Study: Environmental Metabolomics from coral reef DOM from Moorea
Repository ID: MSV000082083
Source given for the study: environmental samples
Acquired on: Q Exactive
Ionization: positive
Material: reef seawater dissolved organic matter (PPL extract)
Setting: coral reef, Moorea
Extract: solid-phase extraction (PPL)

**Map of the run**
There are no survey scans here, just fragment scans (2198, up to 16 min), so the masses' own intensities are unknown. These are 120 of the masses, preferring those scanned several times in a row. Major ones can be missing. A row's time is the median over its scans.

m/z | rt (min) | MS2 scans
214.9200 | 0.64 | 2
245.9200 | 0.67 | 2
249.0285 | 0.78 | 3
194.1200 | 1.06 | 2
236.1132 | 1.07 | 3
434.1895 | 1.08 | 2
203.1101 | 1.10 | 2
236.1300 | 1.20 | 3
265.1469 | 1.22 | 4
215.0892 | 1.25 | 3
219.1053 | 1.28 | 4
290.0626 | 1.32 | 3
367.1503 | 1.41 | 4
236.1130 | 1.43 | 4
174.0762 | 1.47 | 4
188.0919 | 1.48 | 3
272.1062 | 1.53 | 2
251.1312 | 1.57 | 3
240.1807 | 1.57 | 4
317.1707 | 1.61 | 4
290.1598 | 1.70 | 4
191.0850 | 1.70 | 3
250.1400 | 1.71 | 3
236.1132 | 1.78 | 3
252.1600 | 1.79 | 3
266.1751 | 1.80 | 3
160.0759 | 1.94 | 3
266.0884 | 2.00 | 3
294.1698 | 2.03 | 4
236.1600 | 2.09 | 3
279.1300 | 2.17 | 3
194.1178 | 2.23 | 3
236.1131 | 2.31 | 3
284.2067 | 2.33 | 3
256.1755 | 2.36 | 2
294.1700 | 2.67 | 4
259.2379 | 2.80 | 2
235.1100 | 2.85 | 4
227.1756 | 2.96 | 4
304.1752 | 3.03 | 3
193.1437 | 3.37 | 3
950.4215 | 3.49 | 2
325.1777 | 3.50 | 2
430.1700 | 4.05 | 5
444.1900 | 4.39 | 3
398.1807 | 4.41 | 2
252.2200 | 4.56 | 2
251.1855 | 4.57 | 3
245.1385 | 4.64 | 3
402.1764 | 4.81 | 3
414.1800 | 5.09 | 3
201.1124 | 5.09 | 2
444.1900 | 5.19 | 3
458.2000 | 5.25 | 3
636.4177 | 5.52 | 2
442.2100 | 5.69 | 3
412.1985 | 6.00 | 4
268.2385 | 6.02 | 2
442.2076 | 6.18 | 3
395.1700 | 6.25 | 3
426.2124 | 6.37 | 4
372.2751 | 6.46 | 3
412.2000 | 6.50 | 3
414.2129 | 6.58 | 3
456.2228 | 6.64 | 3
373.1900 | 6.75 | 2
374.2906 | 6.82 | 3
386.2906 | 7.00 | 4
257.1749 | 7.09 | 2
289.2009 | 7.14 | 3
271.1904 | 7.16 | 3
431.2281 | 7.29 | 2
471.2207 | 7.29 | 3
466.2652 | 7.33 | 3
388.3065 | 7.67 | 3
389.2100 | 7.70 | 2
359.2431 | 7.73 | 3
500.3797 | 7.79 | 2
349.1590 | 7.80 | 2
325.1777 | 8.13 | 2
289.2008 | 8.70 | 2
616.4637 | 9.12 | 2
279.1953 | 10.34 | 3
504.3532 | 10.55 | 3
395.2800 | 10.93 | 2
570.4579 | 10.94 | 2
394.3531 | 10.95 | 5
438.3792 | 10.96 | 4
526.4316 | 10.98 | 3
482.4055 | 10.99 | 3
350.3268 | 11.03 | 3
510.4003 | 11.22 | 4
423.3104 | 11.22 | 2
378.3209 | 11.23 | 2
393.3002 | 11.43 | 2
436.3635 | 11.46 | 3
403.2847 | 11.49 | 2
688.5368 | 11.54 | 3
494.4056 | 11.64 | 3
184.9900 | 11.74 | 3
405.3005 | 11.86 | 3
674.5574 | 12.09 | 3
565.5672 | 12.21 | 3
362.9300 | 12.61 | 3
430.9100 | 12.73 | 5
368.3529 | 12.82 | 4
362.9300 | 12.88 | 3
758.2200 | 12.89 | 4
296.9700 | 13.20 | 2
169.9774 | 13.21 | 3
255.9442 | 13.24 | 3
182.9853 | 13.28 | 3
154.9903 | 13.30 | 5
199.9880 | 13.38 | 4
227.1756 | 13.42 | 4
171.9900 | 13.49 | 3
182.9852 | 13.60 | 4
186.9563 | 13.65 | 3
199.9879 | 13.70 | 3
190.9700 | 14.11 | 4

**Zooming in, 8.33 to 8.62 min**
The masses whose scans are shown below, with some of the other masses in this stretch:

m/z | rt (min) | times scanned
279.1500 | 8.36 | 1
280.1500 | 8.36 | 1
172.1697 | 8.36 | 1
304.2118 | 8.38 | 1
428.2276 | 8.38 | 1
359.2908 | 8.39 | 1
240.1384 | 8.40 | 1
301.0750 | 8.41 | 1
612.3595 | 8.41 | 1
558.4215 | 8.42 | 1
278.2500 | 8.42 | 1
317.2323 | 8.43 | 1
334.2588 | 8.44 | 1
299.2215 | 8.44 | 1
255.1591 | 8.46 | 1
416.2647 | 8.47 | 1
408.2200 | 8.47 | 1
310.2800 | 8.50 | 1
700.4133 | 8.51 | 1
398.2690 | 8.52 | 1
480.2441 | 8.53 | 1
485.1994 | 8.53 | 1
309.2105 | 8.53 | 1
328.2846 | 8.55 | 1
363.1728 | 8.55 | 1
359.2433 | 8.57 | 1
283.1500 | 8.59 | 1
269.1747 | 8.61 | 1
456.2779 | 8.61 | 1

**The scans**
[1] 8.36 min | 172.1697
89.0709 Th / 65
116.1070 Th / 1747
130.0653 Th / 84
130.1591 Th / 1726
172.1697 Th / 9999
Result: C10H22NO+; most likely C10H21NO as [M+H]+. No structure assigned. (p = 0.98).
Candidates for C10H21NO [M+H]+, with the chance of each: N,N-Dibutylacetamide, CCCCN(CCCC)C(C)=O, p=17%; none of these, p=83%
Peak assignments: 116.1070 C6H14NO+ (loss of C4H8); 130.1591 C8H20N+ (loss of C2H2O); 172.1697 C10H22NO+ (precursor)

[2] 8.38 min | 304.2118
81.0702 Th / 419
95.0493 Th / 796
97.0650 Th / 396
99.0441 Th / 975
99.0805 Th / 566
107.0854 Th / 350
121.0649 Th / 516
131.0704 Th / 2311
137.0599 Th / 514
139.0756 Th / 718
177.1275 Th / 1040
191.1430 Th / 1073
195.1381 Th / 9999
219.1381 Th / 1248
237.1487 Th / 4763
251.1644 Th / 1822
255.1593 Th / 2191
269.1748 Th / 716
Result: Composition C15H30NO5+; not identified further. (p = 0.91).
Peak assignments: 81.0702 C6H9+; 95.0493 C6H7O+; 99.0441 C5H7O2+; 99.0805 C6H11O+; 121.0649 C8H9O+; 131.0704 C6H11O3+ (loss of C9H19NO2); 137.0599 C8H9O2+; 139.0756 C8H11O2+; 177.1275 C12H17O+; 191.1430 C13H19O+; 195.1381 C12H19O2+; 219.1381 C14H19O2+; 237.1487 C14H21O3+; 251.1644 C15H23O3+ (loss of 2 H2O + NH3); 255.1593 C14H23O4+; 269.1748 C15H25O4+ (loss of H2O + NH3)

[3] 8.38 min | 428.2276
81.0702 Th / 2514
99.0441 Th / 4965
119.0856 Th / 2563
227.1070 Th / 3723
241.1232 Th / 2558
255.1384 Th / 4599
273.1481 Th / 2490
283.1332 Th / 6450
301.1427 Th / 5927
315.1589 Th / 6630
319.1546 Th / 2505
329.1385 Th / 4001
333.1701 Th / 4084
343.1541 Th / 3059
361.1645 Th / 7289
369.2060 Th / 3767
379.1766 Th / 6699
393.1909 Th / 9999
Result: C21H34NO8+; most likely C21H30O8 as [M+NH4]+. No structure assigned. (p = 0.97).
Peak assignments: 81.0702 C6H9+; 99.0441 C5H7O2+; 119.0856 C9H11+; 227.1070 C15H15O2+; 283.1332 C18H19O3+; 301.1427 C18H21O4+; 315.1589 C19H23O4+; 319.1546 C18H23O5+; 329.1385 C19H21O5+; 333.1701 C19H25O5+; 343.1541 C20H23O5+; 361.1645 C20H25O6+; 379.1766 C20H27O7+; 393.1909 C21H29O7+ (loss of H2O + NH3)

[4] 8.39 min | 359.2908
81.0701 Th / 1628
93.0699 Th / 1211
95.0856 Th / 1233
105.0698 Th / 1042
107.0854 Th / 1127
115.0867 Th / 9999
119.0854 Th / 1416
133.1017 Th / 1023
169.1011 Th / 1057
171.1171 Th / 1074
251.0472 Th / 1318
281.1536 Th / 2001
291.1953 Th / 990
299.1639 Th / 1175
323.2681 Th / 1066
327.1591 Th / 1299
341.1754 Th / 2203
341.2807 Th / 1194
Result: [M+H]+ of C19H38N2O4; probably 3-hydroxytetradecanoyl ornithine, CCCCCCCCCCCC(O)CC(=O)NC(CCCN)C(=O)O or a near isomer. (p = 0.79).
Candidates for C19H38N2O4 [M+H]+, with the chance of each: 3-hydroxytetradecanoyl ornithine, CCCCCCCCCCCC(O)CC(=O)NC(CCCN)C(=O)O, p=27%; none of these, p=73%
Peak assignments: 81.0701 C6H9+; 93.0699 C7H9+; 95.0856 C7H11+; 105.0698 C8H9+; 107.0854 C8H11+; 115.0867 C5H11N2O+; 119.0854 C9H11+; 133.1017 C10H13+; 169.1011 C13H13+; 171.1171 C13H15+; 341.2807 C19H37N2O3+ (loss of H2O)

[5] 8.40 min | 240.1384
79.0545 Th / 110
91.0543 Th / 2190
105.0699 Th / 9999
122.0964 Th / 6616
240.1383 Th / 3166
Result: Likely 2-phenyl-N-(2-phenylethyl)acetamide, O=C(Cc1ccccc1)NCCc1ccccc1 (C16H17NO, [M+H]+). (p = 0.72). Class: Benzene and substituted derivatives.
Candidates for C16H17NO [M+H]+, with the chance of each: 2-phenyl-N-(2-phenylethyl)acetamide, O=C(Cc1ccccc1)NCCc1ccccc1, p=72%; none of these, p=28%
Peak assignments: 91.0543 C7H7+ benzyl/tropylium; 105.0699 C8H9+ from *CCc1ccccc1; 122.0964 C8H12N+ from *NCCc1ccccc1; 240.1383 C16H18NO+ (precursor)

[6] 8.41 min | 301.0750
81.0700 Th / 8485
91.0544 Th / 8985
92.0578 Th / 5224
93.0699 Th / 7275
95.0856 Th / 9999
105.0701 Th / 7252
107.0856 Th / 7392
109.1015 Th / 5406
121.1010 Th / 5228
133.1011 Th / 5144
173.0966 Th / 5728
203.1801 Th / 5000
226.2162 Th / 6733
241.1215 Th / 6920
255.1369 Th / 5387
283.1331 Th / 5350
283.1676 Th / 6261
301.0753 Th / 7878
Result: Best ion formula, uncertain: C18H15NaOP+. Another ion of the same compound would help confirm this.

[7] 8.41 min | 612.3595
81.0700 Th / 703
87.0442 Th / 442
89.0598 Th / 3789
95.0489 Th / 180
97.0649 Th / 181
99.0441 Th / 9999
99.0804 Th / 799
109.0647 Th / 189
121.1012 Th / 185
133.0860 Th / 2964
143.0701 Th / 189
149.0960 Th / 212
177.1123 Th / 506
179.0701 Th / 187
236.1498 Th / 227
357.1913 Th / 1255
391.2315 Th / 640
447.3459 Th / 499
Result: C28H54NO13+; most likely C28H50O13 as [M+NH4]+. No structure assigned. (p = 0.97). Class: Carboxylic acids and derivatives.
Peak assignments: 81.0700 C6H9+; 87.0442 C4H7O2+; 89.0598 C4H9O2+; 99.0441 C5H7O2+; 99.0804 C6H11O+; 133.0860 C6H13O3+; 177.1123 C8H17O4+

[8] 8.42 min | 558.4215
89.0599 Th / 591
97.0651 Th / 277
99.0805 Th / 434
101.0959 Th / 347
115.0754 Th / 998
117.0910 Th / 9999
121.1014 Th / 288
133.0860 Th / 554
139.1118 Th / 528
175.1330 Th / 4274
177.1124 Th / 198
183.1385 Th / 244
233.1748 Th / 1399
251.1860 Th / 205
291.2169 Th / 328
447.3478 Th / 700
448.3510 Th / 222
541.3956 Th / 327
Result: [M+NH4]+ of C27H56O10; best candidate, uncertain: PPG (9), CC(O)COC(C)COC(C)COC(C)COC(C)COC(C)COC(C)COC(C)COC(C)CO. (p = 0.66). Class: Organooxygen compounds.
Candidates for C27H56O10 [M+NH4]+, with the chance of each: PPG (9), CC(O)COC(C)COC(C)COC(C)COC(C)COC(C)COC(C)COC(C)COC(C)CO, p=66%; none of these, p=34%
Peak assignments: 89.0599 C4H9O2+; 99.0805 C6H11O+; 115.0754 C6H11O2+; 117.0910 C6H13O2+; 133.0860 C6H13O3+; 139.1118 C9H15O+; 175.1330 C9H19O3+; 233.1748 C12H25O4+

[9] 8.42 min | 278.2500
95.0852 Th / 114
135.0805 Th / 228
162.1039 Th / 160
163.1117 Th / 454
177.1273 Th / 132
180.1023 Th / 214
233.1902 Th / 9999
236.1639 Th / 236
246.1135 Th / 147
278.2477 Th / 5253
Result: Best ion formula, uncertain: C18H32NO+. (p = 0.77).
Peak assignments: 163.1117 C11H15O+ (loss of C7H17N); 233.1902 C16H25O+ (loss of C2H7N); 278.2477 C18H32NO+ (precursor)

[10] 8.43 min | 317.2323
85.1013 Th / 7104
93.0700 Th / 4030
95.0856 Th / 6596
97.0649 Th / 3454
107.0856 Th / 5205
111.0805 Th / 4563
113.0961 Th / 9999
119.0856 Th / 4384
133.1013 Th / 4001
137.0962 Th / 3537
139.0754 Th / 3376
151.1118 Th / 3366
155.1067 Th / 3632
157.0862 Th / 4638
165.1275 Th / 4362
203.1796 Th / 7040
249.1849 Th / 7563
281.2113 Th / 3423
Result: C17H33O5+; most likely C17H32O5 as [M+H]+. No structure assigned. (p = 0.97).
Peak assignments: 85.1013 C6H13+; 93.0700 C7H9+; 95.0856 C7H11+; 97.0649 C6H9O+; 107.0856 C8H11+; 111.0805 C7H11O+; 113.0961 C7H13O+; 119.0856 C9H11+; 133.1013 C10H13+; 137.0962 C9H13O+; 139.0754 C8H11O2+; 151.1118 C10H15O+; 155.1067 C9H15O2+ (loss of C8H18O3); 157.0862 C8H13O3+ (loss of C9H20O2); 165.1275 C11H17O+; 203.1796 C15H23+; 249.1849 C16H25O2+; 281.2113 C17H29O3+ (loss of 2 H2O)

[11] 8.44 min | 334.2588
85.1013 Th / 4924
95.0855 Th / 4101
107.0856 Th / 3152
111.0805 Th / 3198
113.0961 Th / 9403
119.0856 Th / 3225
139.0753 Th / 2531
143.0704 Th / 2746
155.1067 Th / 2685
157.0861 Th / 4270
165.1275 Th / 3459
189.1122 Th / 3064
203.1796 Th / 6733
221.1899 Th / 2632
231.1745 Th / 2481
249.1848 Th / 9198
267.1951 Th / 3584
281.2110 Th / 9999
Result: Elutes with scan 10, and the two masses fit one molecule, C17H32O5, as [M+H]+ there and [M+NH4]+ here. So this ion is probably C17H36NO5+.
Peak assignments: 85.1013 C6H13+; 95.0855 C7H11+; 107.0856 C8H11+; 111.0805 C7H11O+; 113.0961 C7H13O+; 119.0856 C9H11+; 139.0753 C8H11O2+; 143.0704 C7H11O3+; 155.1067 C9H15O2+; 157.0861 C8H13O3+; 165.1275 C11H17O+; 189.1122 C9H17O4+ (loss of C8H19NO); 203.1796 C15H23+; 221.1899 C15H25O+; 231.1745 C16H23O+; 249.1848 C16H25O2+; 267.1951 C16H27O3+; 281.2110 C17H29O3+ (loss of 2 H2O + NH3)

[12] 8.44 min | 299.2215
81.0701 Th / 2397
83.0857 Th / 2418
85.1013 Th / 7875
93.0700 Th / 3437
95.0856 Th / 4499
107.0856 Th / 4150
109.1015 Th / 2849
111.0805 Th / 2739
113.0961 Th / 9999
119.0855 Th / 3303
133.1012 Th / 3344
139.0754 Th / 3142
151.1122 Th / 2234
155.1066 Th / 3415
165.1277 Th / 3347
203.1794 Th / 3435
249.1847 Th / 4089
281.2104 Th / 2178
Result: Appears at about the same time as scan 10, and the two masses fit one molecule, C17H32O5, as [M+H]+ there and [M+H-H2O]+ here. The ion is then C17H31O4+.
Peak assignments: 81.0701 C6H9+; 83.0857 C6H11+; 85.1013 C6H13+; 93.0700 C7H9+; 95.0856 C7H11+; 107.0856 C8H11+ (loss of C9H20O4); 109.1015 C8H13+ (loss of C9H18O4); 111.0805 C7H11O+ (loss of C10H20O3); 113.0961 C7H13O+ (loss of C10H18O3); 119.0855 C9H11+; 133.1012 C10H13+; 139.0754 C8H11O2+ (loss of C9H20O2); 151.1122 C10H15O+ (loss of C7H16O3); 155.1066 C9H15O2+ (loss of C8H16O2); 165.1277 C11H17O+ (loss of C6H14O3); 203.1794 C15H23+; 249.1847 C16H25O2+; 281.2104 C17H29O3+ (loss of H2O)

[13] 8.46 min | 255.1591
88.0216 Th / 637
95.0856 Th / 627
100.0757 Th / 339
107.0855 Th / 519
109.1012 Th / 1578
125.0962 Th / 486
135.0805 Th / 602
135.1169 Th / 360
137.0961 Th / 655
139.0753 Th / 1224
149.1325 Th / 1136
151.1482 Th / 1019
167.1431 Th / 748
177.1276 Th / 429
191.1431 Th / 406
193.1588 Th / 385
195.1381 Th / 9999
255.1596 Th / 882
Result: Composition C14H23O4+; not identified further. (p = 0.99).
Peak assignments: 95.0856 C7H11+ (loss of C7H12O4); 107.0855 C8H11+ (loss of C6H12O4); 109.1012 C8H13+ (loss of C6H10O4); 125.0962 C8H13O+ (loss of C6H10O3); 135.0805 C9H11O+ (loss of C5H12O3); 137.0961 C9H13O+ (loss of C5H10O3); 139.0753 C8H11O2+ (loss of C6H12O2); 149.1325 C11H17+ (loss of C3H6O4); 151.1482 C11H19+ (loss of C3H4O4); 167.1431 C11H19O+ (loss of C3H4O3); 177.1276 C12H17O+ (loss of C2H6O3); 191.1431 C13H19O+ (loss of CH2O2 + H2O); 195.1381 C12H19O2+ (loss of C2H4O2); 255.1596 C14H23O4+ (precursor)

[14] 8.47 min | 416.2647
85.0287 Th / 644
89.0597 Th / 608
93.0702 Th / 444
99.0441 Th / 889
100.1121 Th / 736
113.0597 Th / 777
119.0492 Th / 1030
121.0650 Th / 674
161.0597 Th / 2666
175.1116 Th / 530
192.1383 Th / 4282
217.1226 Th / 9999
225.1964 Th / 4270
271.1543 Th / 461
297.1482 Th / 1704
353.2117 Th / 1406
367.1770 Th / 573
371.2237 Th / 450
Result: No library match. No formula scored well. By mass alone: 121.0650 C8H9O+, 113.0597 C6H9O2+, 100.1121 C6H14N+, 99.0441 C5H7O2+, 89.0597 C4H9O2+, 85.0287 C4H5O2+.

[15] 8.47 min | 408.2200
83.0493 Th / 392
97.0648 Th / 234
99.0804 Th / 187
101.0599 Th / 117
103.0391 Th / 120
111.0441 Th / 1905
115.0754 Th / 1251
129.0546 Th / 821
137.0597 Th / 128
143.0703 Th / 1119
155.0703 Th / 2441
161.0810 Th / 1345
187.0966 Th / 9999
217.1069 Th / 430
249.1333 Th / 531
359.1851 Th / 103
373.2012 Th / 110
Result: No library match. Candidate ion formulas, none certain: C22H34NO4S+, score 0.44. By mass alone: 161.0810 C7H13O4+, 155.0703 C8H11O3+, 143.0703 C7H11O3+, 129.0546 C6H9O3+, 115.0754 C6H11O2+, 111.0441 C6H7O2+.

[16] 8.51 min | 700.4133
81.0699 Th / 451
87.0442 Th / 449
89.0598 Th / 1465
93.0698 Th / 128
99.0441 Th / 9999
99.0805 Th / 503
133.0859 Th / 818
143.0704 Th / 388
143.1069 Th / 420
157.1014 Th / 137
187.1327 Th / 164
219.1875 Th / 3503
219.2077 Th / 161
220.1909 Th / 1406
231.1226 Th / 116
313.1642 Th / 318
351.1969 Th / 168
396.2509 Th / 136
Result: C32H62NO15+; most likely C32H58O15 as [M+NH4]+. No structure assigned. (p = 0.95).
Peak assignments: 81.0699 C6H9+; 87.0442 C4H7O2+; 89.0598 C4H9O2+; 99.0441 C5H7O2+; 99.0805 C6H11O+; 133.0859 C6H13O3+; 143.1069 C8H15O2+

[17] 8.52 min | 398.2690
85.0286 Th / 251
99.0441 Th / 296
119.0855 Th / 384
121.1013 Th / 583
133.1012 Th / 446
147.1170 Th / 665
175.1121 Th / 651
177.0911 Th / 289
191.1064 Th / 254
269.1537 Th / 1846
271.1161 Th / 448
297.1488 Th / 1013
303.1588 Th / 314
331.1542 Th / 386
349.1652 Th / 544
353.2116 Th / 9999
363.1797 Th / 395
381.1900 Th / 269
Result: Composition C25H36NO3+; not identified further. (p = 0.99).
Peak assignments: 121.1013 C9H13+; 133.1012 C10H13+; 147.1170 C11H15+; 175.1121 C12H15O+; 269.1537 C18H21O2+ (loss of C7H15NO); 297.1488 C19H21O3+ (loss of C6H15N); 353.2116 C23H29O3+ (loss of C2H7N)

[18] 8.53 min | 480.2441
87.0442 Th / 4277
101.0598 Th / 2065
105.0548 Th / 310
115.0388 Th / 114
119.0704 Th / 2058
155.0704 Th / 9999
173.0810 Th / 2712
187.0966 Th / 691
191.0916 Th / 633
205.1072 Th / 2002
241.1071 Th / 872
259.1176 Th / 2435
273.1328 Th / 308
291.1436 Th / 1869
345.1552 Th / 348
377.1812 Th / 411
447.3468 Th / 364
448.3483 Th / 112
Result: C21H38NO11+; most likely C21H34O11 as [M+NH4]+. No structure assigned. (p = 0.99). Class: Carboxylic acids and derivatives.
Candidates for C21H34O11 [M+NH4]+, with the chance of each: COC(=O)CC(C)OC(=O)CC(C)OC(=O)CC(C)OC(=O)CC(C)OC(=O)CC(C)O (in silico), p=18%; none of these, p=82%
Peak assignments: 87.0442 C4H7O2+; 101.0598 C5H9O2+; 119.0704 C5H11O3+; 155.0704 C8H11O3+; 173.0810 C8H13O4+; 187.0966 C9H15O4+; 191.0916 C8H15O5+; 205.1072 C9H17O5+; 241.1071 C12H17O5+; 259.1176 C12H19O6+; 291.1436 C13H23O7+ (loss of C8H15NO4); 377.1812 C17H29O9+ (loss of C4H9NO2)

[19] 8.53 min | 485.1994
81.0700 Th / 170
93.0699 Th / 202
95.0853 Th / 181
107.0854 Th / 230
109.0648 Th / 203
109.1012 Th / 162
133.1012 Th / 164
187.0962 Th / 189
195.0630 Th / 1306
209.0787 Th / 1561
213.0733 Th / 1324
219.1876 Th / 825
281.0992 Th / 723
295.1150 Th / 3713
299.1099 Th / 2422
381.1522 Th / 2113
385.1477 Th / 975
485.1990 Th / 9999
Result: Elutes with scan 18, and together they fit one molecule, C21H34O11, as [M+NH4]+ there and [M+Na]+ here. The ion is then C21H34NaO11+.
Candidates for C21H34O11 [M+Na]+, with the chance of each: COC(=O)CC(C)OC(=O)CC(C)OC(=O)CC(C)OC(=O)CC(C)OC(=O)CC(C)O (in silico), p=23%; none of these, p=77%
Peak assignments: 81.0700 C6H9+; 93.0699 C7H9+; 95.0853 C7H11+; 107.0854 C8H11+; 109.0648 C7H9O+; 109.1012 C8H13+; 133.1012 C10H13+; 187.0962 C9H15O4+; 195.0630 C8H12NaO4+; 209.0787 C9H14NaO4+; 213.0733 C8H14NaO5+; 281.0992 C12H18NaO6+; 295.1150 C13H20NaO6+ (loss of C8H14O5); 299.1099 C12H20NaO7+ (loss of C9H14O4); 381.1522 C17H26NaO8+ (loss of C4H8O3); 385.1477 C16H26NaO9+ (loss of C5H8O2); 485.1990 C21H34NaO11+ (precursor)

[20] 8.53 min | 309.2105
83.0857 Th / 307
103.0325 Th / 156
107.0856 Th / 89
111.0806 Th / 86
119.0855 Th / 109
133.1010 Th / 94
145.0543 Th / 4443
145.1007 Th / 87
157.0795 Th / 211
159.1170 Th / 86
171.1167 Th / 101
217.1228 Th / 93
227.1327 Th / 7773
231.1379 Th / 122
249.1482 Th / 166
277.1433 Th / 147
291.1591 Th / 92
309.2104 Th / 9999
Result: Best ion formula, uncertain: C16H29N4S+. (p = 0.68).
Candidates for C16H28N4S [M+H]+, with the chance of each: CN(C)c1nsc(N(C2CCCCC2)C2CCCCC2)n1 (in silico), p=14%; none of these, p=86%
Peak assignments: 145.0543 C4H9N4S+ (loss of C12H20); 227.1327 C10H19N4S+ (loss of C6H10); 309.2104 C16H29N4S+ (precursor)

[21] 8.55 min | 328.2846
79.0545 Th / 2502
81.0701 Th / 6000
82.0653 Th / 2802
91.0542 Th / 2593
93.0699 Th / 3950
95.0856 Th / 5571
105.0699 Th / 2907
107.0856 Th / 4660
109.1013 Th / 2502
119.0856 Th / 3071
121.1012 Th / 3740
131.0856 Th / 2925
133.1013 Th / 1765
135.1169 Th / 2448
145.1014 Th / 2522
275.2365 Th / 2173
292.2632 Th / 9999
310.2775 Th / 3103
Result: C19H38NO3+; most likely C19H37NO3 as [M+H]+. No structure assigned. (p = 0.87).
Peak assignments: 79.0545 C6H7+; 81.0701 C6H9+; 82.0653 C5H8N+; 91.0542 C7H7+; 93.0699 C7H9+; 95.0856 C7H11+; 105.0699 C8H9+; 107.0856 C8H11+; 109.1013 C8H13+; 119.0856 C9H11+; 121.1012 C9H13+; 131.0856 C10H11+; 133.1013 C10H13+; 135.1169 C10H15+; 145.1014 C11H13+; 275.2365 C19H31O+ (loss of 2 H2O + NH3); 292.2632 C19H34NO+ (loss of 2 H2O)

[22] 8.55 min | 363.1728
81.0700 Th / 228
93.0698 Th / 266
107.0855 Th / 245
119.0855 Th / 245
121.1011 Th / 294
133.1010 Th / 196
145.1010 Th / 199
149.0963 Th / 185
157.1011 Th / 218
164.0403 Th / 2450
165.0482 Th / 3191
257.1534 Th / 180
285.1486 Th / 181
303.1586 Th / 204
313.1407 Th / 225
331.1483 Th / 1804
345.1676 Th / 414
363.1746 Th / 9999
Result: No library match. No formula scored well. By mass alone: 157.1011 C12H13+, 149.0963 C10H13O+, 145.1010 C11H13+, 133.1010 C10H13+, 121.1011 C9H13+, 119.0855 C9H11+, 107.0855 C8H11+, 93.0698 C7H9+, 81.0700 C6H9+.

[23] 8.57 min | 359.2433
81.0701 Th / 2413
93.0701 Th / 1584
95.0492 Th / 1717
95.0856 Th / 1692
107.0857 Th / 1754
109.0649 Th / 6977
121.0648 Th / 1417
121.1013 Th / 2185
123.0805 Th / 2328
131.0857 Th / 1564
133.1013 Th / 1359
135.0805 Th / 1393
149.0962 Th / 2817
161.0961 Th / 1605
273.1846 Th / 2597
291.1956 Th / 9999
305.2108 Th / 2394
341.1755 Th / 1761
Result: C19H35O6+; most likely C19H34O6 as [M+H]+. No structure assigned. (p = 0.94). Class: Fatty Acyls.
Peak assignments: 81.0701 C6H9+; 93.0701 C7H9+; 95.0492 C6H7O+; 95.0856 C7H11+; 107.0857 C8H11+; 109.0649 C7H9O+; 121.0648 C8H9O+; 121.1013 C9H13+; 123.0805 C8H11O+; 131.0857 C10H11+; 133.1013 C10H13+; 135.0805 C9H11O+; 149.0962 C10H13O+; 161.0961 C11H13O+; 273.1846 C18H25O2+; 291.1956 C18H27O3+; 305.2108 C19H29O3+ (loss of 3 H2O)

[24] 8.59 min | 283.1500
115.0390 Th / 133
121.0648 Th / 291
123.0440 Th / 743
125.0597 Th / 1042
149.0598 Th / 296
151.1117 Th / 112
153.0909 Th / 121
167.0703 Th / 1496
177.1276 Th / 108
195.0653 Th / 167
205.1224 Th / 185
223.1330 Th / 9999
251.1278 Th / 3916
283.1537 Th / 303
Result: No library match. No formula scored well.

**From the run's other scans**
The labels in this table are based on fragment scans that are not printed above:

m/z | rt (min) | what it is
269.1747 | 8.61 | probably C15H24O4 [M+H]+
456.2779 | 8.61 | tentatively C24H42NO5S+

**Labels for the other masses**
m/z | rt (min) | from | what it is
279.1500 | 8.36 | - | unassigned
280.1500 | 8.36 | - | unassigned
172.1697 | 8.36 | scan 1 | probably C10H21NO [M+H]+
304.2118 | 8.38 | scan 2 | C15H30NO5+
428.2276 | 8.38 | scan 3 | probably C21H30O8 [M+NH4]+
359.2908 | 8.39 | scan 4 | likely 3-hydroxytetradecanoyl ornithine or an isomer, C19H38N2O4 [M+H]+
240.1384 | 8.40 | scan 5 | likely 2-phenyl-N-(2-phenylethyl)acetamide, C16H17NO [M+H]+
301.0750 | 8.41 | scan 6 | tentatively C18H15NaOP+
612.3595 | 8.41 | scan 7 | probably C28H50O13 [M+NH4]+
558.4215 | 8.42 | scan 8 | tentatively PPG (9), C27H56O10 [M+NH4]+, usually a lab contaminant
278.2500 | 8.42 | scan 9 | tentatively C18H32NO+
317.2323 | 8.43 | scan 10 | probably C17H32O5 [M+H]+
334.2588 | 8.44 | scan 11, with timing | probably [M+NH4]+ of the molecule that gives 317.2323 (C17H32O5)
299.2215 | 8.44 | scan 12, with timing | probably [M+H-H2O]+ of the molecule that gives 317.2323 (C17H32O5)
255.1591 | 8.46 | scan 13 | C14H23O4+
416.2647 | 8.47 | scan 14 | unassigned
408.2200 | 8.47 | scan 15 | unassigned
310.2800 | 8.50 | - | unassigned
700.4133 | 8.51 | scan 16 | probably C32H58O15 [M+NH4]+
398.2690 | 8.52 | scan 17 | C25H36NO3+
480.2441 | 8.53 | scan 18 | probably C21H34O11 [M+NH4]+
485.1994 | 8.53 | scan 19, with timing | probably [M+Na]+ of the molecule that gives 480.2441 (C21H34O11)
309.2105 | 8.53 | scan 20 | tentatively C16H29N4S+
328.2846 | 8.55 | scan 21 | probably C19H37NO3 [M+H]+
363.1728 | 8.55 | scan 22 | unassigned
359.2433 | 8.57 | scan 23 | probably C19H34O6 [M+H]+
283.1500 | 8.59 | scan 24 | unassigned

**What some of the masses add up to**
- At 8.43 min, 3 masses probably come from one molecule, C17H32O5: 317.2323 [M+H]+, 334.2588 [M+NH4]+ and 299.2215 [M+H-H2O]+.
- At 8.53 min, 2 masses probably come from one molecule, C21H34O11: 480.2441 [M+NH4]+ and 485.1994 [M+Na]+.